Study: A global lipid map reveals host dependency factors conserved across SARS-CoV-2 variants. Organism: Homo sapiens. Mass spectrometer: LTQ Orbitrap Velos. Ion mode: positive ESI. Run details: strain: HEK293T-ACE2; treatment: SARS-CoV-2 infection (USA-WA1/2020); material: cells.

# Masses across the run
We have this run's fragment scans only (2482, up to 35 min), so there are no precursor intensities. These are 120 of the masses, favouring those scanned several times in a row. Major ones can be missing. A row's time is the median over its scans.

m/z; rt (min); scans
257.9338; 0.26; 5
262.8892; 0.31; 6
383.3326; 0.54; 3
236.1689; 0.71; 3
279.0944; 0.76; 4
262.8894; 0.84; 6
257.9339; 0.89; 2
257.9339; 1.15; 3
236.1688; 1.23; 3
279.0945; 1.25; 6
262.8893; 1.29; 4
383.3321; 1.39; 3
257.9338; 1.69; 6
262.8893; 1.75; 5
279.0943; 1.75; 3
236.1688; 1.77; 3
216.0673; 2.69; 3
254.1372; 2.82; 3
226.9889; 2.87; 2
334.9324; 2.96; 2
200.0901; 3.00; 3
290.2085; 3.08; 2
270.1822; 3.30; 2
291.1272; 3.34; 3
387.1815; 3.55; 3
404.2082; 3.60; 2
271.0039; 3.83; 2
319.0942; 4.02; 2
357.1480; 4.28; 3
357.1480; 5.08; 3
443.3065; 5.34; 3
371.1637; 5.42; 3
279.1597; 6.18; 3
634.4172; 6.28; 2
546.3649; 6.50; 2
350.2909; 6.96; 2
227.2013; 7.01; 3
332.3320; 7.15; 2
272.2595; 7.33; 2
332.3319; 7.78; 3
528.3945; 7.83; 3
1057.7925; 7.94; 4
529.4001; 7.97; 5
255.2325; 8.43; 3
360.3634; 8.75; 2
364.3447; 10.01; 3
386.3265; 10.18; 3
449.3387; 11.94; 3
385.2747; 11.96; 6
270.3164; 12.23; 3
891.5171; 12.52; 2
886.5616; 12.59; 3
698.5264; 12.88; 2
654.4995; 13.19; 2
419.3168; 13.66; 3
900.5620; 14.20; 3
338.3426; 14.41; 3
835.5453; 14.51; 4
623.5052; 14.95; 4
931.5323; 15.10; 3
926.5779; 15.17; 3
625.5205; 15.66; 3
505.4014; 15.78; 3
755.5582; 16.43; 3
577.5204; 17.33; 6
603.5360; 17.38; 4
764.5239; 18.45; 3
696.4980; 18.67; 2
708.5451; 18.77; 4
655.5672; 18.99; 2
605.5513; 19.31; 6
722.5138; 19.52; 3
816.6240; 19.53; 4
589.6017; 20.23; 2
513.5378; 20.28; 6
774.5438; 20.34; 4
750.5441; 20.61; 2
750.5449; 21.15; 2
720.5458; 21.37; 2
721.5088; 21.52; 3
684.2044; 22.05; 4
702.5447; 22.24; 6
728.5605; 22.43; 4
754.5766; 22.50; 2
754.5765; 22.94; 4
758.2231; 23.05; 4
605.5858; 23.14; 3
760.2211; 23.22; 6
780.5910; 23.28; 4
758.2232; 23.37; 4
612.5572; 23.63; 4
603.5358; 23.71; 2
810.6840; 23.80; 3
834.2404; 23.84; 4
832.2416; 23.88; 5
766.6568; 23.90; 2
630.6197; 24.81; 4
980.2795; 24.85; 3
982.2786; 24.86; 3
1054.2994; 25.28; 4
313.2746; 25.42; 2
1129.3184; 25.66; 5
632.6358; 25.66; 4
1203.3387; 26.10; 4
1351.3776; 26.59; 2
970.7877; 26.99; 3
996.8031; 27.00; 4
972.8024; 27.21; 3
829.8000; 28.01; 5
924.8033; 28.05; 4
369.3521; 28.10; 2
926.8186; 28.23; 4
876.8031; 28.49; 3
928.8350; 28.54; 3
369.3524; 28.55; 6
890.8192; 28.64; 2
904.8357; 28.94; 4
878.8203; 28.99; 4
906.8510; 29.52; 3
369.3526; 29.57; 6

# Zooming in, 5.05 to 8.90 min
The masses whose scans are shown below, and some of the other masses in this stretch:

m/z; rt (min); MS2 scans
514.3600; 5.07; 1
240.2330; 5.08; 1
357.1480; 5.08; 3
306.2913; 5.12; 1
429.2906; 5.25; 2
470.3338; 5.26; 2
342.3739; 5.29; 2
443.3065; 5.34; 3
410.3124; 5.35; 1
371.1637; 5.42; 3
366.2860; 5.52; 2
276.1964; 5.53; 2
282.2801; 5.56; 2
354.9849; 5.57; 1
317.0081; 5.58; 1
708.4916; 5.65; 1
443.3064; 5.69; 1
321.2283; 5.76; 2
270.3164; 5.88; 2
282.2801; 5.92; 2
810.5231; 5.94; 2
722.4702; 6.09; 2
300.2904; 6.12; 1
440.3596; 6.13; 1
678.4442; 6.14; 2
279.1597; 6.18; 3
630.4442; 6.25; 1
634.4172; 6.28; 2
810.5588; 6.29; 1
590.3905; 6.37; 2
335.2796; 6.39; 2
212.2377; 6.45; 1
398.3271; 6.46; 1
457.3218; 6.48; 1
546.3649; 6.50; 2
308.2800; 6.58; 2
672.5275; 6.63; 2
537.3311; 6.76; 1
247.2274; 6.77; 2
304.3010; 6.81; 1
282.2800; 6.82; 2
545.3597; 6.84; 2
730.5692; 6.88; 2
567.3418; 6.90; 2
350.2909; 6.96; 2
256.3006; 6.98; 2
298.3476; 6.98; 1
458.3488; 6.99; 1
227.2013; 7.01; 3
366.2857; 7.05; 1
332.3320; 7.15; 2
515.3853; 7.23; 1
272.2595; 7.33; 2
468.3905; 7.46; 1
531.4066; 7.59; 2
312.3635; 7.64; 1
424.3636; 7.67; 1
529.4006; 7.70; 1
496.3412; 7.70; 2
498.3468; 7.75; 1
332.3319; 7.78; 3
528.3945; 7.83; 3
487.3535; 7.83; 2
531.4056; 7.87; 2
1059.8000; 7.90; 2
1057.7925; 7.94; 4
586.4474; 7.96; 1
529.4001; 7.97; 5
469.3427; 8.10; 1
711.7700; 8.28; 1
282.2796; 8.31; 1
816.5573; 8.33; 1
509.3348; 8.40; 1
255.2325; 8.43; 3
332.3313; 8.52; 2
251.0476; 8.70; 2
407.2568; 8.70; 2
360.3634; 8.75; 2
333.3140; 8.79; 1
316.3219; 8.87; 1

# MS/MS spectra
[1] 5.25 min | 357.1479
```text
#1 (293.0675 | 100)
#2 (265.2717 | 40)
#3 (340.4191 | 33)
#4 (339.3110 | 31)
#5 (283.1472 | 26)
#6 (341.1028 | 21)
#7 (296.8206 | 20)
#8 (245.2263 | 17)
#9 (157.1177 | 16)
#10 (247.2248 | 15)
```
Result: Losses from the precursor: C2H2O3 to 283.1472.

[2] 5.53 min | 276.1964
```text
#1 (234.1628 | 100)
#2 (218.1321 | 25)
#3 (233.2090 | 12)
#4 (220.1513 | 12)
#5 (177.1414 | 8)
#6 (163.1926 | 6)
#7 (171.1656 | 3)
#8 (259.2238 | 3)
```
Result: Ion formula C17H26NO2+; adduct and structure open. A better scan would help confirm this. Confidence 0.97.
Assigned peaks: 234.1628 = C15H22O2+•

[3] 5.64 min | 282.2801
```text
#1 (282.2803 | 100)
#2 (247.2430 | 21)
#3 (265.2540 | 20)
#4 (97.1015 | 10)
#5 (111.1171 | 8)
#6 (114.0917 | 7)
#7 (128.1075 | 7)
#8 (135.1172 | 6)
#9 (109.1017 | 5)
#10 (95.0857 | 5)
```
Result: Tentatively the lipid FA 18:1 amide (C18H35NO, [M+H]+). Confidence 0.61.
Assigned peaks: 95.0857 = C7H11+; 97.1015 = C7H13+; 109.1017 = C8H13+; 111.1171 = C8H15+; 114.0917 = C6H12NO+; 128.1075 = C7H14NO+; 135.1172 = C10H15+; 247.2430 = C18H31+ (H2O + NH3 lost); 265.2540 = C18H33O+ (NH3 lost); 282.2803 = precursor

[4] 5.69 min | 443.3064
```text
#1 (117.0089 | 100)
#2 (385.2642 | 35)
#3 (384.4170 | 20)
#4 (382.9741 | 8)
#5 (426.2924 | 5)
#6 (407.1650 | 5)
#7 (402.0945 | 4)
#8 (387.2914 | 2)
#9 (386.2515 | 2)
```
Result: Ranked ion formulas (unconfirmed): C30H39N2O+ 0.17.

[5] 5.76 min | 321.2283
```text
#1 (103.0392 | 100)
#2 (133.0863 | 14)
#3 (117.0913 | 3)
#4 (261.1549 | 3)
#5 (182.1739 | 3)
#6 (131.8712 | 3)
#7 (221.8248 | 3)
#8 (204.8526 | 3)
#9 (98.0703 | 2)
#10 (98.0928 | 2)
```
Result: Ion formula probably C16H33O6+. Confidence 0.76.
Assigned peaks: 103.0392 = C4H7O3+; 133.0863 = C6H13O3+

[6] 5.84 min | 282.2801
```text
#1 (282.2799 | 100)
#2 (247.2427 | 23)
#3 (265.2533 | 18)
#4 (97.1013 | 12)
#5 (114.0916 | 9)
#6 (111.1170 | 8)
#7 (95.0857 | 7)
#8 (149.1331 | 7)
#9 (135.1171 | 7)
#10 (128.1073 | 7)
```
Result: Tentatively the lipid FA 18:1 amide (C18H35NO, [M+H]+). Confidence 0.61.
Assigned peaks: 95.0857 = C7H11+; 97.1013 = C7H13+; 111.1170 = C8H15+; 114.0916 = C6H12NO+; 128.1073 = C7H14NO+; 135.1171 = C10H15+; 149.1331 = C11H17+; 247.2427 = C18H31+ (H2O + NH3 lost); 265.2533 = C18H33O+ (NH3 lost); 282.2799 = precursor

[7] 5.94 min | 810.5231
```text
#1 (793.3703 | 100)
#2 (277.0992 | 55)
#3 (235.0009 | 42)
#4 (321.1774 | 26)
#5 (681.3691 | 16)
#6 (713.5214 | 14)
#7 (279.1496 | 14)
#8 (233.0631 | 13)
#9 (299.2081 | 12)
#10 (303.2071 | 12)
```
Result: Ion formula C40H76NO15+; adduct and structure open. A better scan would help confirm this.

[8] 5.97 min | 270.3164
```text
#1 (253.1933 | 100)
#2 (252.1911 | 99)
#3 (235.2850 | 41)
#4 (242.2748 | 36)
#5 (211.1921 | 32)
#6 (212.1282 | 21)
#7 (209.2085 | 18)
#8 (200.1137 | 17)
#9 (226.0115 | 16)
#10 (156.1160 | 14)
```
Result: Ion formula probably C18H40N+. Much of the strong signal is not assigned to this ion.

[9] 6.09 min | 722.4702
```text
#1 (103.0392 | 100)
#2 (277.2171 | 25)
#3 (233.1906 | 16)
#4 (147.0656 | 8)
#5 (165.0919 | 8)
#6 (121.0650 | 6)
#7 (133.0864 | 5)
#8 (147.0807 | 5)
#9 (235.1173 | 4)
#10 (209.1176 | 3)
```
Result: [M+NH4]+ of C36H64O13; best candidate, uncertain: CC(C)(C)CC(C)(C)c1ccc(OCCOCCOCCOCCOCCOCCOCCOCCOCCOCCOCC(=O)O)cc1. Confidence 0.54.
Possible structures for C36H64O13 [M+NH4]+ (probability): CC(C)(C)CC(C)(C)c1ccc(OCCOCCOCCOCCOCCOCCOCCOCCOCCOCCOCC(=O)O)cc1 (0.54); CCCCCCCCc1ccc(OCCOCCOCCOCCOCCOCCOCCOCCOCCOCCOCC(=O)O)cc1 (0.14); other (0.32)
Assigned peaks: 103.0392 = C4H7O3+; 121.0650 = C8H9O+; 133.0864 = C6H13O3+; 147.0656 = C6H11O4+; 147.0807 = C10H11O+; 165.0919 = C10H13O2+; 233.1906 = C16H25O+; 277.2171 = C18H29O2+

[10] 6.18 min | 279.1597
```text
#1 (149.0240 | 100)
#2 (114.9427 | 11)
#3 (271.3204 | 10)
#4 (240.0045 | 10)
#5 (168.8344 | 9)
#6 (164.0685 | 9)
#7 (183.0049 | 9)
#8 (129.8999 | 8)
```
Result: Ion C16H23O4+, likely [M+H]+ of C16H22O4; structure open. Confidence 0.90. Likely class: Benzene and substituted derivatives.
Possible structures for C16H22O4 [M+H]+ (probability): Diisobutyl phthalate, CC(C)COC(=O)c1ccccc1C(=O)OCC(C)C (0.19); Octyl hydrogen phthalate, CCCCCCCCOC(=O)c1ccccc1C(=O)O (0.06); Dibutyl phthalate, CCCCOC(=O)c1ccccc1C(=O)OCCCC (0.06); other (0.69)
Assigned peaks: 149.0240 = C8H5O3+

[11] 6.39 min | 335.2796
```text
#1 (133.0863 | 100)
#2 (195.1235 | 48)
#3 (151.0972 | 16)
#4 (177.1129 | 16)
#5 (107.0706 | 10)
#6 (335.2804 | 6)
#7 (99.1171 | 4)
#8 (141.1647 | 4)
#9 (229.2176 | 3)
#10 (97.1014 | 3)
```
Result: Tentatively 2-[2-[2-(2-decoxyethoxy)ethoxy]ethoxy]ethanol, CCCCCCCCCCOCCOCCOCCOCCO or a related isomer (C18H38O5, [M+H]+). Confidence 0.63. Likely class: Organooxygen compounds.
Assigned peaks: 107.0706 = C4H11O3+; 151.0972 = C6H15O4+; 195.1235 = C8H19O5+; 335.2804 = precursor

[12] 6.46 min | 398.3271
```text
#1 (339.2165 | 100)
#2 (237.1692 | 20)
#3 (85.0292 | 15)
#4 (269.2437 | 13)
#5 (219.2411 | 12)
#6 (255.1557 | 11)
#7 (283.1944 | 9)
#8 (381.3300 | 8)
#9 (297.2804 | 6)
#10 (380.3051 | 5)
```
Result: Ion formula probably C23H44NO4+. Much of the strong signal is not assigned to this ion.

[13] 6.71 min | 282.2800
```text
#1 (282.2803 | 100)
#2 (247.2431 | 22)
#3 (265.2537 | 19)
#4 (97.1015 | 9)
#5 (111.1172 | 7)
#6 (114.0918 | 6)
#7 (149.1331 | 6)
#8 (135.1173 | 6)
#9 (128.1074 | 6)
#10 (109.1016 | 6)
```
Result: Tentatively the lipid FA 18:1 amide (C18H35NO, [M+H]+). Confidence 0.61.
Assigned peaks: 97.1015 = C7H13+; 109.1016 = C8H13+; 111.1172 = C8H15+; 114.0918 = C6H12NO+; 128.1074 = C7H14NO+; 135.1173 = C10H15+; 149.1331 = C11H17+; 247.2431 = C18H31+ (H2O + NH3 lost); 265.2537 = C18H33O+ (NH3 lost); 282.2803 = precursor

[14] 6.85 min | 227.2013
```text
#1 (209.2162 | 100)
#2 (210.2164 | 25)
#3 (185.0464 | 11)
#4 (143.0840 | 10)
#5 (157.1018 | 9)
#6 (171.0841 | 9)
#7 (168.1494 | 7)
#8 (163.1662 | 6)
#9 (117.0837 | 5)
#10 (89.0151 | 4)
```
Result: Ion formula probably C14H27O2+. A better scan would help confirm this. Much of the strong signal is not assigned to this ion.

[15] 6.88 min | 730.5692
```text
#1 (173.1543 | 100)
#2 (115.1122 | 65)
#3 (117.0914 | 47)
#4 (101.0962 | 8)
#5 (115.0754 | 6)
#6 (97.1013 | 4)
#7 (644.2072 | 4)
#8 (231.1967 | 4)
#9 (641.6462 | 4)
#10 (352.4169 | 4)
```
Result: Ion C37H80NO12+, likely [M+NH4]+ of C37H76O12; structure open. Confidence 0.89. Likely class: Organooxygen compounds.
Possible structures for C37H76O12 [M+NH4]+ (probability): CCCCOCC(C)OCC(C)OCC(C)OCC(C)OCC(C)OCC(C)OCC(C)OCC(C)OCC(C)OCC(C)OCC(C)O (0.38); CCCCOC(C)COC(C)COC(C)COC(C)COC(C)COC(C)COC(C)COC(C)COC(C)COC(C)COC(C)CO (0.13); CCCCOCCCOCCCOCCCOCCCOCCCOCCCOCCCOCCCOCCCOCCCOCCCO (0.03); other (0.46)
Assigned peaks: 97.1013 = C7H13+; 101.0962 = C6H13O+; 115.0754 = C6H11O2+; 115.1122 = C7H15O+; 117.0914 = C6H13O2+; 173.1543 = C10H21O2+

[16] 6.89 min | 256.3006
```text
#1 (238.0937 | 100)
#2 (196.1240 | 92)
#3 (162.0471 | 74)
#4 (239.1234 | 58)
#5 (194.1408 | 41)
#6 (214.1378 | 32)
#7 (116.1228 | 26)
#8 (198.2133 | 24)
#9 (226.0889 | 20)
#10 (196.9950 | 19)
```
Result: Ion formula probably C17H38N+. Much of the strong signal is not assigned to this ion.

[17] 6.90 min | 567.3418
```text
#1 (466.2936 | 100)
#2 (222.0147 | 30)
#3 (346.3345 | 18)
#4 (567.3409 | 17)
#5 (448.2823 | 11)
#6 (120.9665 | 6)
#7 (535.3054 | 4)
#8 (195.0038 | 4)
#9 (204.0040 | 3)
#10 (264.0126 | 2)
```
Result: Ranked ion formulas (unconfirmed): C26H52N2O9P+ 0.36.

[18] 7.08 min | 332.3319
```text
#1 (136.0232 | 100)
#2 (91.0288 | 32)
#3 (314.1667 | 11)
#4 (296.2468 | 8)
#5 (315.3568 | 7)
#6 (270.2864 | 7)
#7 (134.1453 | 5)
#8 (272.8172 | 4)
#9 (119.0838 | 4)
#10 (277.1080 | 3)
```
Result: Ion formula C23H42N+; adduct and structure open. A better scan would help confirm this. Much of the strong signal is not assigned to this ion.

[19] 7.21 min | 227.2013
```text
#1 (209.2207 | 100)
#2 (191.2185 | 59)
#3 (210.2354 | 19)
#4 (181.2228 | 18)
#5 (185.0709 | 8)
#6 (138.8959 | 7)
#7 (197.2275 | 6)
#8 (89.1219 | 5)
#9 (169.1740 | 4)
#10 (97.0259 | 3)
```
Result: Ion formula C14H27O2+; adduct and structure open. A better scan would help confirm this. Much of the strong signal is not assigned to this ion.

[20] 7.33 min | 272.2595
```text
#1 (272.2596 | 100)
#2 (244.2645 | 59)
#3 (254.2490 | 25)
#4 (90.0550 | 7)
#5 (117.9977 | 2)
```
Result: Ion C16H34NO2+, likely [M+H]+ of C16H33NO2; structure open. Confidence 0.83.
Assigned peaks: 90.0550 = C3H8NO2+; 244.2645 = C15H34NO+ (CO lost); 254.2490 = C16H32NO+ (H2O lost); 272.2596 = precursor

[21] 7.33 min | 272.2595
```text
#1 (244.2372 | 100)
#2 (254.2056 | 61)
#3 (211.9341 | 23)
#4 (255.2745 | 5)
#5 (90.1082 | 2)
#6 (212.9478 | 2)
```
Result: Ion formula probably C16H34NO2+. Much of the strong signal is not assigned to this ion.

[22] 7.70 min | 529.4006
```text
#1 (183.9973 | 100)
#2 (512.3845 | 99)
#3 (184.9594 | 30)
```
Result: Ion formula probably C32H53N2O4+. A better scan would help confirm this. Much of the strong signal is not assigned to this ion.

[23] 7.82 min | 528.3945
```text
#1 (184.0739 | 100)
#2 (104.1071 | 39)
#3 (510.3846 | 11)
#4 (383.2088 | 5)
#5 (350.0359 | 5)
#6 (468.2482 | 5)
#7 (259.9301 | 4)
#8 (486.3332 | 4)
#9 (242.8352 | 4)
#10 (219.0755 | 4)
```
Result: Losses from the precursor: H2O to 510.3846. Small ions: 104.1071 C5H14NO+. Often a marker: 104.1071 (choline); isomers are possible.

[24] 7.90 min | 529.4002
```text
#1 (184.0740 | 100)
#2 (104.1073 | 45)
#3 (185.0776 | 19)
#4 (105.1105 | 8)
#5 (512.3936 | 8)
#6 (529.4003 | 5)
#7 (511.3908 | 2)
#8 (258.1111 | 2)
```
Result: Ranked ion formulas (unconfirmed): C32H53N2O4+ 0.48. Small ions: 104.1073 C5H14NO+. Often a marker: 104.1073 (choline); isomers are possible.

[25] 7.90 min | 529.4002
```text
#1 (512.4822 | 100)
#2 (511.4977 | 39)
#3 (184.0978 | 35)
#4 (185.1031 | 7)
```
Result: Ion formula probably C32H53N2O4+. A better scan would help confirm this. Much of the strong signal is not assigned to this ion.

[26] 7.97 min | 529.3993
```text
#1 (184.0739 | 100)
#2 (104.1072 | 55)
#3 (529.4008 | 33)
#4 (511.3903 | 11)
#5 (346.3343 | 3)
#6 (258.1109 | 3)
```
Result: Ranked ion formulas (unconfirmed): C25H58N2O7P+ 0.85; C30H54N2NaO4+ 0.14. Under C25H58N2O7P+: fragment formulas: 511.3903 C25H56N2O6P+, 184.0739 C5H15NO4P+, 104.1072 C5H14NO+. Losses from the precursor: H2O to 511.3903.

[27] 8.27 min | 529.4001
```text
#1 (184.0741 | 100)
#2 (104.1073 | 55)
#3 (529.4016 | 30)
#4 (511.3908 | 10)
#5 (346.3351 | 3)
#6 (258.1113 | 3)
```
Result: Ranked ion formulas (unconfirmed): C32H53N2O4+ 0.67. If right, neutral C32H52N2O4, [M+H]+. Under C32H53N2O4+: assigned ions: 511.3908 C32H51N2O3+, 104.1073 C5H14NO+. Losses from the precursor: H2O to 511.3908.

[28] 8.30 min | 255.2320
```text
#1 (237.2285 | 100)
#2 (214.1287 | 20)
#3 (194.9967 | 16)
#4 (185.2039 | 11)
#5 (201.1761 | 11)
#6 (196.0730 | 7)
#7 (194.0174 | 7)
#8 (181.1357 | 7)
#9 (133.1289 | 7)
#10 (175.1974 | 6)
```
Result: Ion formula probably C16H31O2+. A better scan would help confirm this. Much of the strong signal is not assigned to this ion.

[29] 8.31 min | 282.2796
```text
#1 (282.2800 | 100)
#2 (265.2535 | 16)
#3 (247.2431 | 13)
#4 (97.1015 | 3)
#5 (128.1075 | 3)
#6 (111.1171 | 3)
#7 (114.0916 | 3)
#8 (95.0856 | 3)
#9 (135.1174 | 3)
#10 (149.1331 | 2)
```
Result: Tentatively the lipid FA 18:1 amide (C18H35NO, [M+H]+). Confidence 0.55.
Assigned peaks: 95.0856 = C7H11+; 97.1015 = C7H13+; 111.1171 = C8H15+; 114.0916 = C6H12NO+; 128.1075 = C7H14NO+; 135.1174 = C10H15+; 149.1331 = C11H17+; 247.2431 = C18H31+ (H2O + NH3 lost); 265.2535 = C18H33O+ (NH3 lost); 282.2800 = precursor

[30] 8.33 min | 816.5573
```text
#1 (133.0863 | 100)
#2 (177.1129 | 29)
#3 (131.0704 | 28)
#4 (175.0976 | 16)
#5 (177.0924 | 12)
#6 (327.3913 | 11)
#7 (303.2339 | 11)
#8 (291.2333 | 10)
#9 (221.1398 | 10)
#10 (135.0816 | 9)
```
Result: Small ions: 133.0863 C6H13O3+, 131.0704 C6H11O3+. Often a marker: 133.0863 (polyethylene glycol unit); isomers are possible.

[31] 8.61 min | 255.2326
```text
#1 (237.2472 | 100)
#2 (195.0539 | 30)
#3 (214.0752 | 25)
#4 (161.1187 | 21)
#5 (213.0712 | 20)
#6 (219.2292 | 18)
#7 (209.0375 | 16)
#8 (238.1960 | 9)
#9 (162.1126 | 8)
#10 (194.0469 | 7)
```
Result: Ion formula C16H31O2+; adduct and structure open. A better scan would help confirm this. Much of the strong signal is not assigned to this ion.

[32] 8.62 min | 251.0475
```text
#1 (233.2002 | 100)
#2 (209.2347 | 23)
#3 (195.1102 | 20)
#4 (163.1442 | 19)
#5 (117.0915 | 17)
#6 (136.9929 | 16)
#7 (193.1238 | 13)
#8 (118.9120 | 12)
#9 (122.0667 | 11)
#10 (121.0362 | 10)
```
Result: No confident match or formula.

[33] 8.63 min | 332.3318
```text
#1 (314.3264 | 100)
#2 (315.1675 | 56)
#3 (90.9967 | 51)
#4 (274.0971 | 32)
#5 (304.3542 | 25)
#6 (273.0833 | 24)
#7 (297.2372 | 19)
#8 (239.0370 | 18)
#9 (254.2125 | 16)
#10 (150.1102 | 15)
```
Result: Ion formula probably C23H42N+. Much of the strong signal is not assigned to this ion.

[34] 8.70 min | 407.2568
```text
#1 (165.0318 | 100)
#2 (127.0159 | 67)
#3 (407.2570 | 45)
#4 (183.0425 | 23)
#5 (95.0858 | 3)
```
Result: Ranked ion formulas (unconfirmed): C20H40O6P+ 0.82. If right, neutral C20H39O6P, [M+H]+. Under C20H40O6P+: peaks explained: 183.0425 C5H12O5P+, 165.0318 C5H10O4P+, 127.0159 C2H8O4P+.

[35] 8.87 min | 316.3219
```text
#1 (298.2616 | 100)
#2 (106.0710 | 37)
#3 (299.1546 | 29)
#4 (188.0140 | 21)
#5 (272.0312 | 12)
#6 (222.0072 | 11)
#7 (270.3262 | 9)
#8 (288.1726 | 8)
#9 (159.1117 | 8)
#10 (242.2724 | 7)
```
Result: Ion formula probably C19H42NO2+. Much of the strong signal is not assigned to this ion.

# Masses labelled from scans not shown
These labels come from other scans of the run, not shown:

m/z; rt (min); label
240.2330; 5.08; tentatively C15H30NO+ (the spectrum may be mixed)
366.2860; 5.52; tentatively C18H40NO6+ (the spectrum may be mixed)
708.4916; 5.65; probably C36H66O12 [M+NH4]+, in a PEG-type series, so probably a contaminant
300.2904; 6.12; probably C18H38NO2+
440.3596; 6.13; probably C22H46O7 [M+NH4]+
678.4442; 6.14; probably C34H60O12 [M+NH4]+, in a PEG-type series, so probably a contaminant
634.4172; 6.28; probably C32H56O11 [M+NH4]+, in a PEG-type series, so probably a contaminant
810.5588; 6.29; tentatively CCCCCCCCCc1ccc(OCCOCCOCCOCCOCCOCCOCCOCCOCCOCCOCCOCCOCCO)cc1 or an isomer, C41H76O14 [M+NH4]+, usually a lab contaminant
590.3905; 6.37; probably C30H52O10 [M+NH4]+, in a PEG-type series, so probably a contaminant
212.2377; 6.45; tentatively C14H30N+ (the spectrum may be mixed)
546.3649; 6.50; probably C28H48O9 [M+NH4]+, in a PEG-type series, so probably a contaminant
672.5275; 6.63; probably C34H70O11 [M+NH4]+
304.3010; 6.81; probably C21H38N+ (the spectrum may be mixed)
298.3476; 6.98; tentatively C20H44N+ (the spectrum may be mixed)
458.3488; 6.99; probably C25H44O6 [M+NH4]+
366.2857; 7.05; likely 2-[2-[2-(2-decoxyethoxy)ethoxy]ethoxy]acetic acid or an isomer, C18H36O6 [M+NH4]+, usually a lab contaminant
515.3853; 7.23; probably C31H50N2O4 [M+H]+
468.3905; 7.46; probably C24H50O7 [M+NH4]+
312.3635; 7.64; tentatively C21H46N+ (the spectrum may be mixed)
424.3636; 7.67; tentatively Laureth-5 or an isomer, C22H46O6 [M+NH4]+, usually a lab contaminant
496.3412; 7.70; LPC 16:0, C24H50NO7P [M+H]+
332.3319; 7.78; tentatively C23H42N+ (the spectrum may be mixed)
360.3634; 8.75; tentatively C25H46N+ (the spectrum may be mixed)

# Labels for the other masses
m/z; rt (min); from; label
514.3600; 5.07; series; likely a PEG-type polymer or detergent, in a series 44.026 Da apart in neutral mass
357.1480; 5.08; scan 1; unlabelled
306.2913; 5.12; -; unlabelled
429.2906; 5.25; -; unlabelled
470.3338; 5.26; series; likely a PEG-type polymer or detergent, in a series 44.026 Da apart in neutral mass
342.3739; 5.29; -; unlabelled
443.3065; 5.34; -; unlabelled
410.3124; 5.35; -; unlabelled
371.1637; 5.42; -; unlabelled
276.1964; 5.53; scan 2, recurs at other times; probably C17H26NO2+ (perhaps background, or a peak's tail)
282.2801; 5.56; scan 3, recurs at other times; tentatively FA 18:1 amide, C18H35NO [M+H]+, usually a lab contaminant (perhaps background, or a peak's tail)
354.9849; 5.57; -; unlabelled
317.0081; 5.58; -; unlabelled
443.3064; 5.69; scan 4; unlabelled
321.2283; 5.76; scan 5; tentatively C16H33O6+
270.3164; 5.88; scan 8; tentatively C18H40N+ (the spectrum may be mixed)
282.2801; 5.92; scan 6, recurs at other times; tentatively FA 18:1 amide, C18H35NO [M+H]+, usually a lab contaminant (perhaps background, or a peak's tail)
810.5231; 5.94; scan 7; probably C40H76NO15+
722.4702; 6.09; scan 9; tentatively CC(C)(C)CC(C)(C)c1ccc(OCCOCCOCCOCCOCCOCCOCCOCCOCCOCCOCC(=O)O)cc1, C36H64O13 [M+NH4]+, usually a lab contaminant
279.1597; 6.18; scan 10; probably C16H22O4 [M+H]+
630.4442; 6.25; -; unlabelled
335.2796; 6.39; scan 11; tentatively 2-[2-[2-(2-decoxyethoxy)ethoxy]ethoxy]ethanol or an isomer, C18H38O5 [M+H]+, usually a lab contaminant
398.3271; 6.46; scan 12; tentatively C23H44NO4+ (the spectrum may be mixed)
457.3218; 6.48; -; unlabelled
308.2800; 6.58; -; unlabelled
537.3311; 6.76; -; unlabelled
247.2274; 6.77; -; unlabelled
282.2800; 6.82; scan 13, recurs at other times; tentatively FA 18:1 amide, C18H35NO [M+H]+, usually a lab contaminant (perhaps background, or a peak's tail)
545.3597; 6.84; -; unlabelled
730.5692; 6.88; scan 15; probably C37H76O12 [M+NH4]+
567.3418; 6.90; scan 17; unlabelled
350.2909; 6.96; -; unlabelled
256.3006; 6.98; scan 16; tentatively C17H38N+ (the spectrum may be mixed)
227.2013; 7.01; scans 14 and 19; tentatively C14H27O2+ (the spectrum may be mixed)
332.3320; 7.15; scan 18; probably C23H42N+ (the spectrum may be mixed)
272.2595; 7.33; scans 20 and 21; probably C16H33NO2 [M+H]+
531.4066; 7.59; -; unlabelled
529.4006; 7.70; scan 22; tentatively C32H53N2O4+ (the spectrum may be mixed)
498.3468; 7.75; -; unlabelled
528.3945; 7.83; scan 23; unlabelled
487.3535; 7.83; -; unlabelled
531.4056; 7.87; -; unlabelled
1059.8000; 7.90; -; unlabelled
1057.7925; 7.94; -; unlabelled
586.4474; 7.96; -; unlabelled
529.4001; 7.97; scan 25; tentatively C32H53N2O4+ (the spectrum may be mixed)
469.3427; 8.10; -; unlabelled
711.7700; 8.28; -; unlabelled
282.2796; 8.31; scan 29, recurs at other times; tentatively FA 18:1 amide, C18H35NO [M+H]+, usually a lab contaminant (perhaps background, or a peak's tail)
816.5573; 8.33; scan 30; unlabelled
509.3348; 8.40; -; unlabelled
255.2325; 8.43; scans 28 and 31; tentatively C16H31O2+ (the spectrum may be mixed)
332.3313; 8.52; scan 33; tentatively C23H42N+ (the spectrum may be mixed)
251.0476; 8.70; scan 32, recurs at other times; unlabelled (perhaps background, or a peak's tail)
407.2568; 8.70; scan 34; unlabelled
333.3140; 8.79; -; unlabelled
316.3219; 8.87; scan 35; tentatively C19H42NO2+ (the spectrum may be mixed)